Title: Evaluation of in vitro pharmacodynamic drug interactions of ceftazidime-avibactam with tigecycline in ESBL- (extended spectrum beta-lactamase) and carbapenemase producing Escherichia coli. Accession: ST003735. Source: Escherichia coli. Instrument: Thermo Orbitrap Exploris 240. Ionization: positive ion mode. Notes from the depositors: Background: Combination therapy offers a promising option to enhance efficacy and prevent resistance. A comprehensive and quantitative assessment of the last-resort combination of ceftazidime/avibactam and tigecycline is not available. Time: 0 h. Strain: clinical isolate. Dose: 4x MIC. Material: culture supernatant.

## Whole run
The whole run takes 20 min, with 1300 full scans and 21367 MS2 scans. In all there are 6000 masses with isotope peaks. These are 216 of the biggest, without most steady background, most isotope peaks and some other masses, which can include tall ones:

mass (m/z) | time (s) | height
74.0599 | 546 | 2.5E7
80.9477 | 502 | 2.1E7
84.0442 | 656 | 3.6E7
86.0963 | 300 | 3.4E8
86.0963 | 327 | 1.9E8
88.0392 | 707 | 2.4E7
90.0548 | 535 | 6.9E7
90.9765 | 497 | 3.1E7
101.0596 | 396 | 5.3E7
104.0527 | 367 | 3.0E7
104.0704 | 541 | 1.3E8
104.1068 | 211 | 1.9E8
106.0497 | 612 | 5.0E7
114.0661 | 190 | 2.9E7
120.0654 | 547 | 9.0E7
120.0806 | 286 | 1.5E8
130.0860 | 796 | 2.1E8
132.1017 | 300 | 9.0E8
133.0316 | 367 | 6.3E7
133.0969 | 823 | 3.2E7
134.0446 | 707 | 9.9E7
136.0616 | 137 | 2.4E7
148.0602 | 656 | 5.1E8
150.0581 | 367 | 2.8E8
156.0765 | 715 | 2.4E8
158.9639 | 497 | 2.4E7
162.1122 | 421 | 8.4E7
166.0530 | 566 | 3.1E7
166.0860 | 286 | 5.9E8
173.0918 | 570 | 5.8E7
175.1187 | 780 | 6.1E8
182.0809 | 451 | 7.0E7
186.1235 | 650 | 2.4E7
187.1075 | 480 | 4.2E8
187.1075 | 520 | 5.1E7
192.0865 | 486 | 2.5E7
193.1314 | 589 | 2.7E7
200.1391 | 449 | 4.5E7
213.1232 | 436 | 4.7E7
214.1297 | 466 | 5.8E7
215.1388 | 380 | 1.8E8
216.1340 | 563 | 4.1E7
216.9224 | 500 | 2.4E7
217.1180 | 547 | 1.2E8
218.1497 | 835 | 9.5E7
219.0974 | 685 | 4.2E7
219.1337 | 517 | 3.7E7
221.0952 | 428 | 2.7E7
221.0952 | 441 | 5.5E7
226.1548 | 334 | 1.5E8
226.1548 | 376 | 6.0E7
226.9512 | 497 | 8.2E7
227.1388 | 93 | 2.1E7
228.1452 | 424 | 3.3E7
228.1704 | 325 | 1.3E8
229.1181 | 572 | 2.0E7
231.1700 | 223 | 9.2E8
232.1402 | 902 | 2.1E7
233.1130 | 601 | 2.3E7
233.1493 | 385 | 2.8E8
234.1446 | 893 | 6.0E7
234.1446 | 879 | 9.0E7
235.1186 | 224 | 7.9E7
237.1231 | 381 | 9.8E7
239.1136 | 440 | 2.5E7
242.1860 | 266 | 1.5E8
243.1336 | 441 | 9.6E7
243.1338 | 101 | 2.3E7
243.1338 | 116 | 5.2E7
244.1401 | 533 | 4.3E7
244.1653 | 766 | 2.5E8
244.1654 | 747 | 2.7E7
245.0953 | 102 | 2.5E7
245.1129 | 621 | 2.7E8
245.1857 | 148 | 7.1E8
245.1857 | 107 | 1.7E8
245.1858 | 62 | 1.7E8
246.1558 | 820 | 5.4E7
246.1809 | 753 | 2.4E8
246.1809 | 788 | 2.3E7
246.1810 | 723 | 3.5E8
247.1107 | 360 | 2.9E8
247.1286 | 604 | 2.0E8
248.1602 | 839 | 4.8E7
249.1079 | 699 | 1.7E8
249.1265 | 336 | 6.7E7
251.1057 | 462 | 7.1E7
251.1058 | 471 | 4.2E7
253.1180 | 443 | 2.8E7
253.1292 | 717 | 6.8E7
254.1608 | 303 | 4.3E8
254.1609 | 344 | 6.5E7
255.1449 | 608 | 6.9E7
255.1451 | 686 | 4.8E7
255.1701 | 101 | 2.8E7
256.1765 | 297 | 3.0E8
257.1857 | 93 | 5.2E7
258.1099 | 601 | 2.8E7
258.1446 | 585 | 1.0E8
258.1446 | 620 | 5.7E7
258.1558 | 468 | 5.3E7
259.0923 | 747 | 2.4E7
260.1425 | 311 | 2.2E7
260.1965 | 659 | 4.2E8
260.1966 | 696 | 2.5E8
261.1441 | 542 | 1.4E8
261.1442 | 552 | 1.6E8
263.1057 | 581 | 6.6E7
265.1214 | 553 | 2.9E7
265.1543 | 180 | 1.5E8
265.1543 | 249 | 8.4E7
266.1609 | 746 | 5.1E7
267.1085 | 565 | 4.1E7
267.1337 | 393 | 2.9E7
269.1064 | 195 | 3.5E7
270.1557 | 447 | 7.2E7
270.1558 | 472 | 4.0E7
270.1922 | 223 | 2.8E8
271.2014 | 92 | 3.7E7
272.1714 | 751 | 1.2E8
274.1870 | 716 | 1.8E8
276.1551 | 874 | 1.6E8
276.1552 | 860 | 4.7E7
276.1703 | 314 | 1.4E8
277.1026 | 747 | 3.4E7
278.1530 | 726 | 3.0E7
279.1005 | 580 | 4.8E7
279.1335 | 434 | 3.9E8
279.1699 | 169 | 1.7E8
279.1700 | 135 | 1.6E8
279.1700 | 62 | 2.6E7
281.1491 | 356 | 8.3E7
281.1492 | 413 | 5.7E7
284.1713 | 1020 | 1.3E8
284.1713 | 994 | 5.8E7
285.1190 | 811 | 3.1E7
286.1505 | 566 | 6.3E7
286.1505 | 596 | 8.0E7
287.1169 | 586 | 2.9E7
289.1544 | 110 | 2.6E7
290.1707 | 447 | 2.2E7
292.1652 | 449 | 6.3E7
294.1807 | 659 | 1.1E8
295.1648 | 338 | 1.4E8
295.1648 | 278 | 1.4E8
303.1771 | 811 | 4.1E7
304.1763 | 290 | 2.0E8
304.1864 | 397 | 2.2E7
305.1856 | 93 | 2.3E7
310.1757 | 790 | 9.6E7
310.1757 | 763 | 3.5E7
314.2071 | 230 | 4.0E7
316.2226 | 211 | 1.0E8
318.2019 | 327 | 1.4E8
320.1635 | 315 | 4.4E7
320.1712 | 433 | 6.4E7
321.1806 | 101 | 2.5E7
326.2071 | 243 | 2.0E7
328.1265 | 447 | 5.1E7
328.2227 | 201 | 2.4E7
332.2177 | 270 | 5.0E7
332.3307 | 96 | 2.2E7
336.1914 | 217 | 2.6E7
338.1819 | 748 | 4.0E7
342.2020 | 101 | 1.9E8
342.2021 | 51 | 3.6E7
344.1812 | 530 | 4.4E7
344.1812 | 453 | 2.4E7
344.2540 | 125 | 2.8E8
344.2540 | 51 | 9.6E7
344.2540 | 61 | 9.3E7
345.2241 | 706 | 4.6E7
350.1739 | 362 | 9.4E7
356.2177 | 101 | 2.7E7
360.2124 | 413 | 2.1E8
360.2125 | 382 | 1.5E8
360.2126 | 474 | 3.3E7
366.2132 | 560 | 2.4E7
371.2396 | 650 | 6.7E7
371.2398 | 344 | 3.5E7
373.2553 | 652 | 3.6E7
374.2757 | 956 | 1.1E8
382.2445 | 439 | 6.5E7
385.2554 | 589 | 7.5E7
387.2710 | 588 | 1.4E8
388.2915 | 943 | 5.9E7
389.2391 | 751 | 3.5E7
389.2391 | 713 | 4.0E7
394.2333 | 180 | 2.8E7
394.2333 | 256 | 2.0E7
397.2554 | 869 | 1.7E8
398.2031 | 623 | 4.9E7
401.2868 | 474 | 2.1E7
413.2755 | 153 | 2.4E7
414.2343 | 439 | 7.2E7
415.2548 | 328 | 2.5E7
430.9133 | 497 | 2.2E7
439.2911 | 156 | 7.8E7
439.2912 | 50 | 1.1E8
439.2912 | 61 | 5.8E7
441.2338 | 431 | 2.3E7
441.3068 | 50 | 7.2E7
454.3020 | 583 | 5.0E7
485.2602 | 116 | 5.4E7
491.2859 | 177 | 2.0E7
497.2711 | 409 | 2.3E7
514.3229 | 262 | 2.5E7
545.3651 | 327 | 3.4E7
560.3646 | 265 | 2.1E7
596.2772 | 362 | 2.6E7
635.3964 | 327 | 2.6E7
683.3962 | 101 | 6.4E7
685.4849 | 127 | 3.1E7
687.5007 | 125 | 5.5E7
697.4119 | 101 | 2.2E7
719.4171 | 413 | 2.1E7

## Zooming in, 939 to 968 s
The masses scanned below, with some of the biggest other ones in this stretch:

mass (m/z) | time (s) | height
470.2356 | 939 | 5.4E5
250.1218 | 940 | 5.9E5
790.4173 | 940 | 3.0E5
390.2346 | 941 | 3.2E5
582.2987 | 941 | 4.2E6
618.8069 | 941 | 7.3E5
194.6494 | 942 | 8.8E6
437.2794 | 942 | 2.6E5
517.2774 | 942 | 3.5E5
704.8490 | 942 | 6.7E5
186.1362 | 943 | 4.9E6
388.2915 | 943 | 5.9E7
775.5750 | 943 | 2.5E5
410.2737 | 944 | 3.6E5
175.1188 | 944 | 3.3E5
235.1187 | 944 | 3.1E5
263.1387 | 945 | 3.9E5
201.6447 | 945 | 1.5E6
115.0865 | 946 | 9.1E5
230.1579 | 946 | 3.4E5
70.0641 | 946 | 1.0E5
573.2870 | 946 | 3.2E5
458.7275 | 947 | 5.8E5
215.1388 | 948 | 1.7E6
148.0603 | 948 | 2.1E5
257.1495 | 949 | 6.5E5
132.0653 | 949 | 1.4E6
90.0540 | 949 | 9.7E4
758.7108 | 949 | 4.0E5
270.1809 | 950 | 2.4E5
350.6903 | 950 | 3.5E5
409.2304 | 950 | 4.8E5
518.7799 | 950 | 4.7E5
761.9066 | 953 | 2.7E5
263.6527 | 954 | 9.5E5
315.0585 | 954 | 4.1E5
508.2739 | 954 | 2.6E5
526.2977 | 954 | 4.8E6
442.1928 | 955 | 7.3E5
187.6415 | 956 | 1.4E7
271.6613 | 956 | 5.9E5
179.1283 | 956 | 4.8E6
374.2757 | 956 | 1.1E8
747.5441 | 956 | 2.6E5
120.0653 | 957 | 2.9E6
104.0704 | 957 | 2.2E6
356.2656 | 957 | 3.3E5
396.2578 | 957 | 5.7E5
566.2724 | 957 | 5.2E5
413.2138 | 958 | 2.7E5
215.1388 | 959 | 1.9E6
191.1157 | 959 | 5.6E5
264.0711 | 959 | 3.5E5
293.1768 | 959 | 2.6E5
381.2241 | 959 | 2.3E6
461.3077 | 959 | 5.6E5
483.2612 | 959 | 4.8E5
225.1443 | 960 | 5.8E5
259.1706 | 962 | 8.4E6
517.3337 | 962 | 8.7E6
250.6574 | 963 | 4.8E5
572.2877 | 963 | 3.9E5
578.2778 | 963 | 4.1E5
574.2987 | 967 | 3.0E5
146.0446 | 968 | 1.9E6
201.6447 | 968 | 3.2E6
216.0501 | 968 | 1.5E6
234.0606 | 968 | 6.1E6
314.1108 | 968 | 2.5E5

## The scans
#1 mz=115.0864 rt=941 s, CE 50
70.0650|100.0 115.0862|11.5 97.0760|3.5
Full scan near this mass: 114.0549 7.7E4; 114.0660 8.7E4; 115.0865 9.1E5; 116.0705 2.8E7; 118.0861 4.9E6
The ion is C5H11N2O+. Confidence 1.00. Likely class: Carboxylic acids and derivatives.
Chance of each structure:
3-aminopiperidin-2-one, NC1CCCNC1=O as [M+H]+ (27%)
Ornithine, NCCCC(N)C(=O)O as [M+H-H2O]+ (27%)
prolinamide, NC(=O)C1CCCN1 as [M+H]+ (7%)
something else (39%)
Assigned peaks:
70.0650: C4H8N+
115.0862: C5H11N2O+ precursor

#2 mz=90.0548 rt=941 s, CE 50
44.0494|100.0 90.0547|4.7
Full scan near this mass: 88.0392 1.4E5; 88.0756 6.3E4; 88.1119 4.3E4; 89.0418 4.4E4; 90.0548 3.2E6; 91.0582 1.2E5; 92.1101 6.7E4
[M+H]+ of C3H7NO2; best candidate, uncertain: Alanine, CC(N)C(=O)O. Confidence 0.51.
Chance of each structure for C3H7NO2 [M+H]+:
Alanine, CC(N)C(=O)O (51%)
Sarcosine, CNCC(=O)O (13%)
something else (36%)
Assigned peaks:
44.0494: C2H6N+
90.0547: C3H8NO2+ precursor

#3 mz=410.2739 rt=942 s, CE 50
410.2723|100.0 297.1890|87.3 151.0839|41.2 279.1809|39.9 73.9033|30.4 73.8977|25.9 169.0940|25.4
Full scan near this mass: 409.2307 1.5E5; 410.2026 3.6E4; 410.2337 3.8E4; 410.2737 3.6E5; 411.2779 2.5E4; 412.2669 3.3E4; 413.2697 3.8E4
Likely formula C18H37N5O4 ([M+Na]+, ion C18H37N5NaO4+). Confidence 0.95.
Chance of each structure for C18H37N5O4 [M+Na]+:
Lys-Lys-Ile, CCC(C)C(NC(=O)C(CCCCN)NC(=O)C(N)CCCCN)C(=O)O (11%)
Lys-Lys-Leu, CC(C)CC(NC(=O)C(CCCCN)NC(=O)C(N)CCCCN)C(=O)O (5%)
something else (84%)
Assigned peaks:
151.0839: C6H12N2NaO+
169.0940: C6H14N2NaO2+
297.1890: C12H26N4NaO3+
410.2723: C18H37N5NaO4+ precursor

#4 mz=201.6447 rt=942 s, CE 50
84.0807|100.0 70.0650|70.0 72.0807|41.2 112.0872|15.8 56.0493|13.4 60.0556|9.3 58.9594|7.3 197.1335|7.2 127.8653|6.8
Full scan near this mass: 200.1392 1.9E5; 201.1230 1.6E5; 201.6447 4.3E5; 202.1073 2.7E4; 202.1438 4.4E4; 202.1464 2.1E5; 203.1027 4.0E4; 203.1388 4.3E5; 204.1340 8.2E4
Unknown.

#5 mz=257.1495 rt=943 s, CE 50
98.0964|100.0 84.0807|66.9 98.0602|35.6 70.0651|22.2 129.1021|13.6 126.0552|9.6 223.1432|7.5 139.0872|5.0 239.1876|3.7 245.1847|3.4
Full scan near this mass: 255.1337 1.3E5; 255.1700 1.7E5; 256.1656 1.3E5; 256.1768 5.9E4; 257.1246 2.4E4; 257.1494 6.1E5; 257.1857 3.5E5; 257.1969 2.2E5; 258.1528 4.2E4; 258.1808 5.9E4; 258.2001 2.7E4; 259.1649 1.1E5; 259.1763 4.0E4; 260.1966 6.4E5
Likely formula C12H20N2O4 ([M+H]+, ion C12H21N2O4+). Confidence 0.74. Likely class: Carboxylic acids and derivatives.
Chance of each structure for C12H20N2O4 [M+H]+:
CCC(C)C(NC(=O)CN1CCCC1=O)C(=O)O (10%)
CC(C)CC(NC(=O)C1CCCN1C=O)C(=O)O (in silico) (6%)
CCC(C)C(NC(=O)C1CCCN1C=O)C(=O)O (in silico) (5%)
CC(C)CC(NC(=O)CN1CCCC1=O)C(=O)O (3%)
something else (76%)
Assigned peaks:
70.0651: C4H8N+
84.0807: C5H10N+
98.0602: C5H8NO+
98.0964: C6H12N+
126.0552: C6H8NO2+
129.1021: C6H13N2O+
139.0872: C7H11N2O+

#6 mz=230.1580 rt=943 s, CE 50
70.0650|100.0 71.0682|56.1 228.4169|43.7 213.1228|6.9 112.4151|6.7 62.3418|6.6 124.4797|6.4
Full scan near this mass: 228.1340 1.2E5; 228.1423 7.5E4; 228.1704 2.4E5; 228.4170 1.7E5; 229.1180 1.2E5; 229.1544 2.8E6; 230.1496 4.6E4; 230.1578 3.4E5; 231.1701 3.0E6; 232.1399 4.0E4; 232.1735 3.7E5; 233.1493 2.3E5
Likely formula C11H20N2O3 ([M+H]+, ion C11H21N2O3+). What was isolated is the M+1 isotope of that ion. Confidence 0.73.

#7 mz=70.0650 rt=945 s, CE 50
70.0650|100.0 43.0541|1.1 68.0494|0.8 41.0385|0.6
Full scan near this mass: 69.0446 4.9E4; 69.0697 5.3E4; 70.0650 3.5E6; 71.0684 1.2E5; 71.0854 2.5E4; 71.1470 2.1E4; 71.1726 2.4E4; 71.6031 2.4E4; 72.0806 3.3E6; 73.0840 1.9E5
The ion is C4H8N+. Confidence 0.99.
Assigned peaks:
41.0385: C3H5+
43.0541: C3H7+
70.0650: C4H8N+ precursor

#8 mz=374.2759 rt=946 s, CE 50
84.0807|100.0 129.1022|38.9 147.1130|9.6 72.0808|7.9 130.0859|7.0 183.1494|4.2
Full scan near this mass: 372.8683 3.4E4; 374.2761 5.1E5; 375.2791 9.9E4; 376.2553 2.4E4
[M+H]+ of C17H35N5O4; a weak lead is lysylvalyllysine, CC(C)C(NC(=O)C(N)CCCCN)C(=O)NC(CCCCN)C(=O)O or something close to it. Confidence 0.52.
Assigned peaks:
72.0808: C4H10N+
84.0807: C5H10N+
129.1022: C6H13N2O+
130.0859: C6H12NO2+
147.1130: C6H15N2O2+
183.1494: C10H19N2O+

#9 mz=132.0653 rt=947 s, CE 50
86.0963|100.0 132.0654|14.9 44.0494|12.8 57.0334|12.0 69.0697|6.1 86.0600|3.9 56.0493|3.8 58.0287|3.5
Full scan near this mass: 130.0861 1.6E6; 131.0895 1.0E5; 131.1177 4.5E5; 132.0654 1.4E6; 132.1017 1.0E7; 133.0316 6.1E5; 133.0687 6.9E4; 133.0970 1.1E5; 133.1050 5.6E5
The ion is C5H10NO3+. Much of the strong signal is not assigned to this ion. The spectrum may be mixed.

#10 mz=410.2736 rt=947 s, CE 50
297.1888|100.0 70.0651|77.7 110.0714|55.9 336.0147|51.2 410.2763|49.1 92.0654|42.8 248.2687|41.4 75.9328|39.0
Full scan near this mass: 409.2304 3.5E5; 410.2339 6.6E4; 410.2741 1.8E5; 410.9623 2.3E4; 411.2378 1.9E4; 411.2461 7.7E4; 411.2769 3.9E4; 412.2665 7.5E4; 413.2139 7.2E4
Likely formula C18H37N5O4 ([M+Na]+, ion C18H37N5NaO4+). A better scan would help confirm this. Confidence 0.91.
Chance of each structure for C18H37N5O4 [M+Na]+:
Lys-Lys-Ile, CCC(C)C(NC(=O)C(CCCCN)NC(=O)C(N)CCCCN)C(=O)O (11%)
Lys-Lys-Leu, CC(C)CC(NC(=O)C(CCCCN)NC(=O)C(N)CCCCN)C(=O)O (4%)
something else (85%)
Assigned peaks:
70.0651: C4H8N+
110.0714: C5H8N3+
297.1888: C12H26N4NaO3+
410.2763: C18H37N5NaO4+ precursor

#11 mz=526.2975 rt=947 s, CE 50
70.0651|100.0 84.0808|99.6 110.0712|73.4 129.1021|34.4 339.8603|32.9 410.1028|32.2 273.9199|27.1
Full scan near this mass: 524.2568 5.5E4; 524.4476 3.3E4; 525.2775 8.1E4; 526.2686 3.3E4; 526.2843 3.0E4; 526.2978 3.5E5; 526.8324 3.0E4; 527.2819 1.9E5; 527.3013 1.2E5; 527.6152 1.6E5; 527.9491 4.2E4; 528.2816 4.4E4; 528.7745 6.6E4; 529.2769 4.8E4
Likely formula C23H39N7O7 ([M+H]+, ion C23H40N7O7+). A better scan would help confirm this. Confidence 0.93.
Chance of each structure for C23H39N7O7 [M+H]+:
CCC(C)C(NC(=O)C(Cc1cnc[nH]1)NC(=O)C(N)CCCCN)C(=O)NC(CCC(=O)O)C(=O)O (in silico) (8%)
CC(C)CC(NC(=O)C(Cc1cnc[nH]1)NC(=O)C(N)CCCCN)C(=O)NC(CCC(=O)O)C(=O)O (in silico) (7%)
something else (85%)
Assigned peaks:
70.0651: C4H8N+
84.0808: C5H10N+
110.0712: C5H8N3+
129.1021: C6H13N2O+

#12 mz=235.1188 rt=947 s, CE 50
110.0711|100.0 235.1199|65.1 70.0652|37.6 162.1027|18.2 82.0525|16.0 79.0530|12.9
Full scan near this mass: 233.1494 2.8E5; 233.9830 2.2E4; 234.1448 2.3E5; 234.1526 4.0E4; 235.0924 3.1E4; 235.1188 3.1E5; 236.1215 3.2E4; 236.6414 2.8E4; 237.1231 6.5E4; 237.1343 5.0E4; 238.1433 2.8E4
[M+H]+ of C11H14N4O2, probably Cyclo(his-pro), O=C1C(Cc2cnc[nH]2)N=C(O)C2CCCN12. Confidence 0.85.
Chance of each structure for C11H14N4O2 [M+H]+:
Cyclo(his-pro), O=C1C(Cc2cnc[nH]2)N=C(O)C2CCCN12 (85%)
something else (15%)
Assigned peaks:
70.0652: C4H8N+ pyrrolinium (proline/pyrrolidine immonium)
110.0711: C5H8N3+ histidine immonium
162.1027: C9H12N3+
235.1199: C11H15N4O2+ precursor

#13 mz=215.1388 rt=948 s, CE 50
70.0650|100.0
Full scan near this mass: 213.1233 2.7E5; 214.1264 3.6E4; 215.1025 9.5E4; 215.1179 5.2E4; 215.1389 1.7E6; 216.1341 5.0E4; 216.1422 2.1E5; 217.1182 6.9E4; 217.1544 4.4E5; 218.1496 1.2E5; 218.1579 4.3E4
Likely H-Pro-Val-OH, CC(C)C(NC(=O)C1CCCN1)C(=O)O or a close isomer (C10H18N2O3, [M+H]+). Confidence 0.78.
Assigned peaks:
70.0650: C4H8N+

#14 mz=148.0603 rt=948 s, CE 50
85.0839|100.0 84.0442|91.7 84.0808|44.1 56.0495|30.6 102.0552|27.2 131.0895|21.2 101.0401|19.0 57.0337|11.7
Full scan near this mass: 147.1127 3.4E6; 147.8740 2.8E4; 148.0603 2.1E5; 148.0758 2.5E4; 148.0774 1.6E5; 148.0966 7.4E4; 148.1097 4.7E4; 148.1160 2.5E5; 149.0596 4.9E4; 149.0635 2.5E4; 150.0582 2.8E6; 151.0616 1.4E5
The ion is C5H10NO4+. Possibly formed in the source. The spectrum may be mixed.

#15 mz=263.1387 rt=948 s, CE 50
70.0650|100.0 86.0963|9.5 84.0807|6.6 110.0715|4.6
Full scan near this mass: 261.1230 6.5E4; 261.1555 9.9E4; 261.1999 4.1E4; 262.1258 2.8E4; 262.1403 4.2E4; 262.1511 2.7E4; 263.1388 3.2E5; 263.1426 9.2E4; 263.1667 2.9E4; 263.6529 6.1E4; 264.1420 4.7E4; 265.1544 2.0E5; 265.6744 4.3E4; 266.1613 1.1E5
Likely formula C14H18N2O3 ([M+H]+, ion C14H19N2O3+). Confidence 0.88.
Assigned peaks:
70.0650: C4H8N+
84.0807: C5H10N+
86.0963: C5H12N+

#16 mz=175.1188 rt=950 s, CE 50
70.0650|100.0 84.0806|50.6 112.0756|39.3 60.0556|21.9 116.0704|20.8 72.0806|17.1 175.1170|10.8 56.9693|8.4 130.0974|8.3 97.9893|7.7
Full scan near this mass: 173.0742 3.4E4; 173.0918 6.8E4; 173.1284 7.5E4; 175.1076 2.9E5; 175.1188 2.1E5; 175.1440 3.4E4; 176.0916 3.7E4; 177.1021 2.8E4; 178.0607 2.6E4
[M+H]+ of C6H14N4O2, probably Arginine, NC(N)=NCCCC(N)C(=O)O. Confidence 0.79. Likely class: Carboxylic acids and derivatives. The spectrum may be mixed.
Chance of each structure for C6H14N4O2 [M+H]+:
Arginine, NC(N)=NCCCC(N)C(=O)O (79%)
something else (21%)
Assigned peaks:
70.0650: C4H8N+
72.0806: C4H10N+
84.0806: C5H10N+
116.0704: C5H10NO2+
130.0974: C5H12N3O+
175.1170: C6H15N4O2+ precursor

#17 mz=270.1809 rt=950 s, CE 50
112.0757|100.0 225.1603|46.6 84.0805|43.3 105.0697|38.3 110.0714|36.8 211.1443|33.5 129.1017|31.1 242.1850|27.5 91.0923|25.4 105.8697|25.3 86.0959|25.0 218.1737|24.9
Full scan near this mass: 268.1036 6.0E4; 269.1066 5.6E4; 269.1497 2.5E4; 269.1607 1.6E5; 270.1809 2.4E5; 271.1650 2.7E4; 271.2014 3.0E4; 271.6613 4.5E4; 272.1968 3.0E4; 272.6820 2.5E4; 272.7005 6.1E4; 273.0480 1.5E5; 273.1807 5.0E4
The ion is C13H24N3O3+. Confidence 0.92. Likely class: Carboxylic acids and derivatives. A better scan would help confirm this.
Assigned peaks:
84.0805: C5H10N+
86.0959: C5H12N+
105.0697: C8H9+
110.0714: C5H8N3+
112.0757: C6H10NO+
129.1017: C6H13N2O+
211.1443: C11H19N2O2+
225.1603: C12H21N2O2+

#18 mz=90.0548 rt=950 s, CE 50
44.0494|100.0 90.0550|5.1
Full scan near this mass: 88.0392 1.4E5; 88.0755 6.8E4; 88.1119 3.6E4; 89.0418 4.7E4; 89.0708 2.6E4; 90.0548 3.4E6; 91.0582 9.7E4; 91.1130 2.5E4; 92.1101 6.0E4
[M+H]+ of C3H7NO2; best candidate, uncertain: Alanine, CC(N)C(=O)O. Confidence 0.51.
Chance of each structure for C3H7NO2 [M+H]+:
Alanine, CC(N)C(=O)O (51%)
Sarcosine, CNCC(=O)O (13%)
something else (36%)
Assigned peaks:
44.0494: C2H6N+
90.0550: C3H8NO2+ precursor

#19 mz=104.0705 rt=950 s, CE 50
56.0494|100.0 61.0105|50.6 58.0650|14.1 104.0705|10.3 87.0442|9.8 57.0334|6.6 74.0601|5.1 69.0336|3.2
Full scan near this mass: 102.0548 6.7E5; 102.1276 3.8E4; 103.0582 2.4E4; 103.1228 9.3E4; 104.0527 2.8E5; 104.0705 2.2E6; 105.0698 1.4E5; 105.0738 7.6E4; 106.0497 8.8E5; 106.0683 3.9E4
Likely formula C4H9NO2 ([M+H]+, ion C4H10NO2+). Confidence 0.86.
Chance of each structure for C4H9NO2 [M+H]+:
(3-aminooxetan-3-yl)methanol, NC1(CO)COC1 (11%)
something else (89%)
Assigned peaks:
56.0494: C3H6N+
57.0334: C3H5O+
58.0650: C3H8N+
74.0601: C3H8NO+
87.0442: C4H7O2+
104.0705: C4H10NO2+ precursor

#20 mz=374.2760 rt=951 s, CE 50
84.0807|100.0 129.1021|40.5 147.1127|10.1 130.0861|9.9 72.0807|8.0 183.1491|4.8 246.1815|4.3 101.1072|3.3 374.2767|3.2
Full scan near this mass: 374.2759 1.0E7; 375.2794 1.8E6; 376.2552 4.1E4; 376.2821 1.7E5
[M+H]+ of C17H35N5O4; a weak lead is lysylvalyllysine, CC(C)C(NC(=O)C(N)CCCCN)C(=O)NC(CCCCN)C(=O)O or something close to it. Confidence 0.52.
Assigned peaks:
72.0807: C4H10N+
84.0807: C5H10N+
129.1021: C6H13N2O+
130.0861: C6H12NO2+
147.1127: C6H15N2O2+
183.1491: C10H19N2O+
246.1815: C11H24N3O3+
374.2767: C17H36N5O4+ precursor

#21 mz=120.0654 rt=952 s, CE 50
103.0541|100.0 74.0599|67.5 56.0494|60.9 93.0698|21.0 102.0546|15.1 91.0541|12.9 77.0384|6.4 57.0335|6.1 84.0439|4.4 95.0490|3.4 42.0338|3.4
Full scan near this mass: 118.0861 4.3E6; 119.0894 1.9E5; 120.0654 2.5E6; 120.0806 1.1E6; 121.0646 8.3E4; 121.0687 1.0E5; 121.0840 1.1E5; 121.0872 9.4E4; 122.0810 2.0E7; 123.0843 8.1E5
The ion is C4H10NO3+. Confidence 1.00.
Assigned peaks:
56.0494: C3H6N+
57.0335: C3H5O+
74.0599: C3H8NO+
84.0439: C4H6NO+
102.0546: C4H8NO2+

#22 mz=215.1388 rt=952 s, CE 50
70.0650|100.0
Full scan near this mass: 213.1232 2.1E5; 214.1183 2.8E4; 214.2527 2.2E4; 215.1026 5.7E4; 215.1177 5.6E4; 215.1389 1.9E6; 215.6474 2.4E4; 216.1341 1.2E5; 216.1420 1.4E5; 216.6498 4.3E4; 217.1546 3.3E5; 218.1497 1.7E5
Likely H-Pro-Val-OH, CC(C)C(NC(=O)C1CCCN1)C(=O)O or a close isomer (C10H18N2O3, [M+H]+). Confidence 0.78. Likely class: Carboxylic acids and derivatives.
Assigned peaks:
70.0650: C4H8N+

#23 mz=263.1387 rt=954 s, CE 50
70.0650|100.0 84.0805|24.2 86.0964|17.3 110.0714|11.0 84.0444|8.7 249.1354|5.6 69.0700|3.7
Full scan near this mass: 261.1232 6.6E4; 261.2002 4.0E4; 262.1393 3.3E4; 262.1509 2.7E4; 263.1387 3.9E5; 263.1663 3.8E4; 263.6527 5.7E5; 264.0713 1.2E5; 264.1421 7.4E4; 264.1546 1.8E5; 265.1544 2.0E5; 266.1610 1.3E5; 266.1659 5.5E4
Likely formula C14H18N2O3 ([M+H]+, ion C14H19N2O3+). Confidence 0.95.
Chance of each structure for C14H18N2O3 [M+H]+:
Prolylyphenylalanine, O=C(O)C(Cc1ccccc1)NC(=O)C1CCCN1 (16%)
something else (84%)
Assigned peaks:
70.0650: C4H8N+
84.0444: C4H6NO+
84.0805: C5H10N+
86.0964: C5H12N+

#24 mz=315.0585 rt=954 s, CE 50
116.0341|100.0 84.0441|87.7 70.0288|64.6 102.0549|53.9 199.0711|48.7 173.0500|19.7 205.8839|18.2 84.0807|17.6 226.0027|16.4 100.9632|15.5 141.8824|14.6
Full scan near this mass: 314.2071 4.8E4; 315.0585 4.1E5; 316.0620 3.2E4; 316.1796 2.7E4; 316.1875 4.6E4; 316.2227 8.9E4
Likely formula C8H15N2O9P ([M+H]+, ion C8H16N2O9P+). Confidence 0.93.
Chance of each structure for C8H15N2O9P [M+H]+:
NC(CCC(=O)O)C(=O)NC(COP(=O)(O)O)C(=O)O (in silico) (12%)
CC(OP(=O)(O)O)C(N)C(=O)NC(CC(=O)O)C(=O)O (in silico) (5%)
something else (83%)
Assigned peaks:
70.0288: C3H4NO+
84.0441: C4H6NO+
84.0807: C5H10N+
102.0549: C4H8NO2+
116.0341: C4H6NO3+

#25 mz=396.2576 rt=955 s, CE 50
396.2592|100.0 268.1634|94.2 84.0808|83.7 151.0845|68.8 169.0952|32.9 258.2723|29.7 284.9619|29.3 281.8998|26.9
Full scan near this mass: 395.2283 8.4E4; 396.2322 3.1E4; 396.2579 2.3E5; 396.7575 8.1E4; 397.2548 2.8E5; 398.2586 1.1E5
Likely formula C17H35N5O4 ([M+Na]+, ion C17H35N5NaO4+). Confidence 0.96.
Chance of each structure for C17H35N5O4 [M+Na]+:
lysylvalyllysine, CC(C)C(NC(=O)C(N)CCCCN)C(=O)NC(CCCCN)C(=O)O (25%)
something else (75%)
Assigned peaks:
84.0808: C5H10N+
151.0845: C6H12N2NaO+
169.0952: C6H14N2NaO2+
268.1634: C11H23N3NaO3+
396.2592: C17H35N5NaO4+ precursor

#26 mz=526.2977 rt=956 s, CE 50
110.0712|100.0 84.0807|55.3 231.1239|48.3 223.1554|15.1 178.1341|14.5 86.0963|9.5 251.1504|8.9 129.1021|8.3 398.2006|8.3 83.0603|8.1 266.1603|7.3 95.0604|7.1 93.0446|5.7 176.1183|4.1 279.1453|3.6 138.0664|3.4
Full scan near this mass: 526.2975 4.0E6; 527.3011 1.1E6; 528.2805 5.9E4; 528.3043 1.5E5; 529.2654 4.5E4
Likely formula C23H39N7O7 ([M+H]+, ion C23H40N7O7+). Confidence 0.99.
Chance of each structure for C23H39N7O7 [M+H]+:
CCC(C)C(NC(=O)C(Cc1cnc[nH]1)NC(=O)C(N)CCCCN)C(=O)NC(CCC(=O)O)C(=O)O (in silico) (9%)
CC(C)CC(NC(=O)C(Cc1cnc[nH]1)NC(=O)C(N)CCCCN)C(=O)NC(CCC(=O)O)C(=O)O (in silico) (8%)
something else (83%)
Assigned peaks:
83.0603: C4H7N2+
84.0807: C5H10N+
86.0963: C5H12N+
93.0446: C5H5N2+
95.0604: C5H7N2+
110.0712: C5H8N3+
129.1021: C6H13N2O+
176.1183: C10H14N3+
178.1341: C10H16N3+
223.1554: C11H19N4O+
231.1239: C12H15N4O+
251.1504: C12H19N4O2+

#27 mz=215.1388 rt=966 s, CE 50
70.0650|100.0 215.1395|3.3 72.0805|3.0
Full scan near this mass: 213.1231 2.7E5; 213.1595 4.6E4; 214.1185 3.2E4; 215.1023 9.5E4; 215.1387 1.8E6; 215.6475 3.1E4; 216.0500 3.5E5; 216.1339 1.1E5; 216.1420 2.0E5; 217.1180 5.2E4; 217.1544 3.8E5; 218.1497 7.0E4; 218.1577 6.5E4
Likely H-Pro-Val-OH, CC(C)C(NC(=O)C1CCCN1)C(=O)O or a close isomer (C10H18N2O3, [M+H]+). Confidence 0.78.
Assigned peaks:
70.0650: C4H8N+
215.1395: C10H19N2O3+ precursor

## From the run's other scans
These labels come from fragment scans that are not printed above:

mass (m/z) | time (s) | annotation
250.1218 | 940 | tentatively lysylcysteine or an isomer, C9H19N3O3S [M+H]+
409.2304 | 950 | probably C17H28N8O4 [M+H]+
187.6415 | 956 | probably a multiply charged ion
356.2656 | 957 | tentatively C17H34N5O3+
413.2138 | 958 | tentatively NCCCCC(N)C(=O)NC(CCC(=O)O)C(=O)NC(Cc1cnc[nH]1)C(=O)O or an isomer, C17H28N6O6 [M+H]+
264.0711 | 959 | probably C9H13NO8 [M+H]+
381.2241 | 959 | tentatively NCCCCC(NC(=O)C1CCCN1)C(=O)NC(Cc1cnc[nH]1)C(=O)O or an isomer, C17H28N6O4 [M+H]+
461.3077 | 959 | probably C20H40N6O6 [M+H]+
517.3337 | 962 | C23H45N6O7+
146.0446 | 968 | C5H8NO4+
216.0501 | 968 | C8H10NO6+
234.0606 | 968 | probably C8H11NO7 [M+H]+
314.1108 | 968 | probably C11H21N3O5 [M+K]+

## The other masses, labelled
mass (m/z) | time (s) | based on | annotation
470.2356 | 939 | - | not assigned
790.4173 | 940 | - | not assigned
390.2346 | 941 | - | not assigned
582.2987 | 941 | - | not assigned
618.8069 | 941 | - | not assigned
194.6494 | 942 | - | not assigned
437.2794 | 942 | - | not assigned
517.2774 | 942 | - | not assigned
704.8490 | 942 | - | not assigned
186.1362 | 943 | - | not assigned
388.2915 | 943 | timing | probably [M+H]+ of the molecule that gives 410.2737 (C18H37N5O4)
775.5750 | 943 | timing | probably [2M+H]+ of the molecule that gives 410.2737 (C18H37N5O4)
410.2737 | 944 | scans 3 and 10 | probably C18H37N5O4 [M+Na]+
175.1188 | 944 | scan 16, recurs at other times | likely Arginine, C6H14N4O2 [M+H]+ (the spectrum may be mixed) (perhaps background, or a peak's tail)
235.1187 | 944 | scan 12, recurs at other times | likely Cyclo(his-pro), C11H14N4O2 [M+H]+ (perhaps background, or a peak's tail)
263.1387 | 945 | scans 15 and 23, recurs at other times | probably C14H18N2O3 [M+H]+ (perhaps background, or a peak's tail)
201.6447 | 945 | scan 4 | not assigned
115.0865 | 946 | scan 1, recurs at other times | C5H11N2O+ (perhaps background, or a peak's tail)
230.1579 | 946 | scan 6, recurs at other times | perhaps an isotope peak of C11H21N2O3+ (perhaps background, or a peak's tail)
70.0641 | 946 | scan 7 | C4H8N+
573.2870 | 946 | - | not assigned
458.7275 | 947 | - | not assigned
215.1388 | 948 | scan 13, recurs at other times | likely H-Pro-Val-OH or an isomer, C10H18N2O3 [M+H]+ (perhaps background, or a peak's tail)
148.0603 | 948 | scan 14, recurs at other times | probably C5H10NO4+ (the spectrum may be mixed) (perhaps background, or a peak's tail)
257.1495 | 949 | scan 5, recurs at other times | probably C12H20N2O4 [M+H]+ (perhaps background, or a peak's tail)
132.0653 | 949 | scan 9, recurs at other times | probably C5H10NO3+ (the spectrum may be mixed) (perhaps background, or a peak's tail)
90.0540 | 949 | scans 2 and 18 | tentatively Alanine, C3H7NO2 [M+H]+
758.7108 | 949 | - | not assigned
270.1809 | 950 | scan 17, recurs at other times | probably C13H24N3O3+ (perhaps background, or a peak's tail)
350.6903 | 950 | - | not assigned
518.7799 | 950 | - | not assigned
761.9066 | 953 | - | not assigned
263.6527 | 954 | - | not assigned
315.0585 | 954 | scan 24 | probably C8H15N2O9P [M+H]+
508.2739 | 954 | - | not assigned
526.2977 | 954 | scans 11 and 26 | probably C23H39N7O7 [M+H]+
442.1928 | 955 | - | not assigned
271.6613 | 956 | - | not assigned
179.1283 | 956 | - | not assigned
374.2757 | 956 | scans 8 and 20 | tentatively lysylvalyllysine or an isomer, C17H35N5O4 [M+H]+
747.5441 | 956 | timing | probably [2M+H]+ of the molecule that gives 374.2757 (tentatively lysylvalyllysine or an isomer)
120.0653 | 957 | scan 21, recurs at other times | C4H10NO3+ (perhaps background, or a peak's tail)
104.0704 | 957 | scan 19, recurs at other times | probably C4H9NO2 [M+H]+ (perhaps background, or a peak's tail)
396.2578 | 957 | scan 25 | probably C17H35N5O4 [M+Na]+
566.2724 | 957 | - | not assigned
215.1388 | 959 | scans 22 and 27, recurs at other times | likely H-Pro-Val-OH or an isomer, C10H18N2O3 [M+H]+ (perhaps background, or a peak's tail)
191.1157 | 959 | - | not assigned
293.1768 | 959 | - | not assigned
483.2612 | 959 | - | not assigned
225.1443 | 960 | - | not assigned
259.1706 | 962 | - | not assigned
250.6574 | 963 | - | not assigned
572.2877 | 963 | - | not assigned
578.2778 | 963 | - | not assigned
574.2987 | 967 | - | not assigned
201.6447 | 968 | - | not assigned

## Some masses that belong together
- At 944 s, 3 masses probably come from one molecule, C18H37N5O4: 410.2737 [M+Na]+, 388.2915 [M+H]+ and 775.5750 [2M+H]+.
- At 956 s, 2 masses probably come from one molecule, tentatively lysylvalyllysine or an isomer (C17H35N5O4): 374.2757 [M+H]+ and 747.5441 [2M+H]+.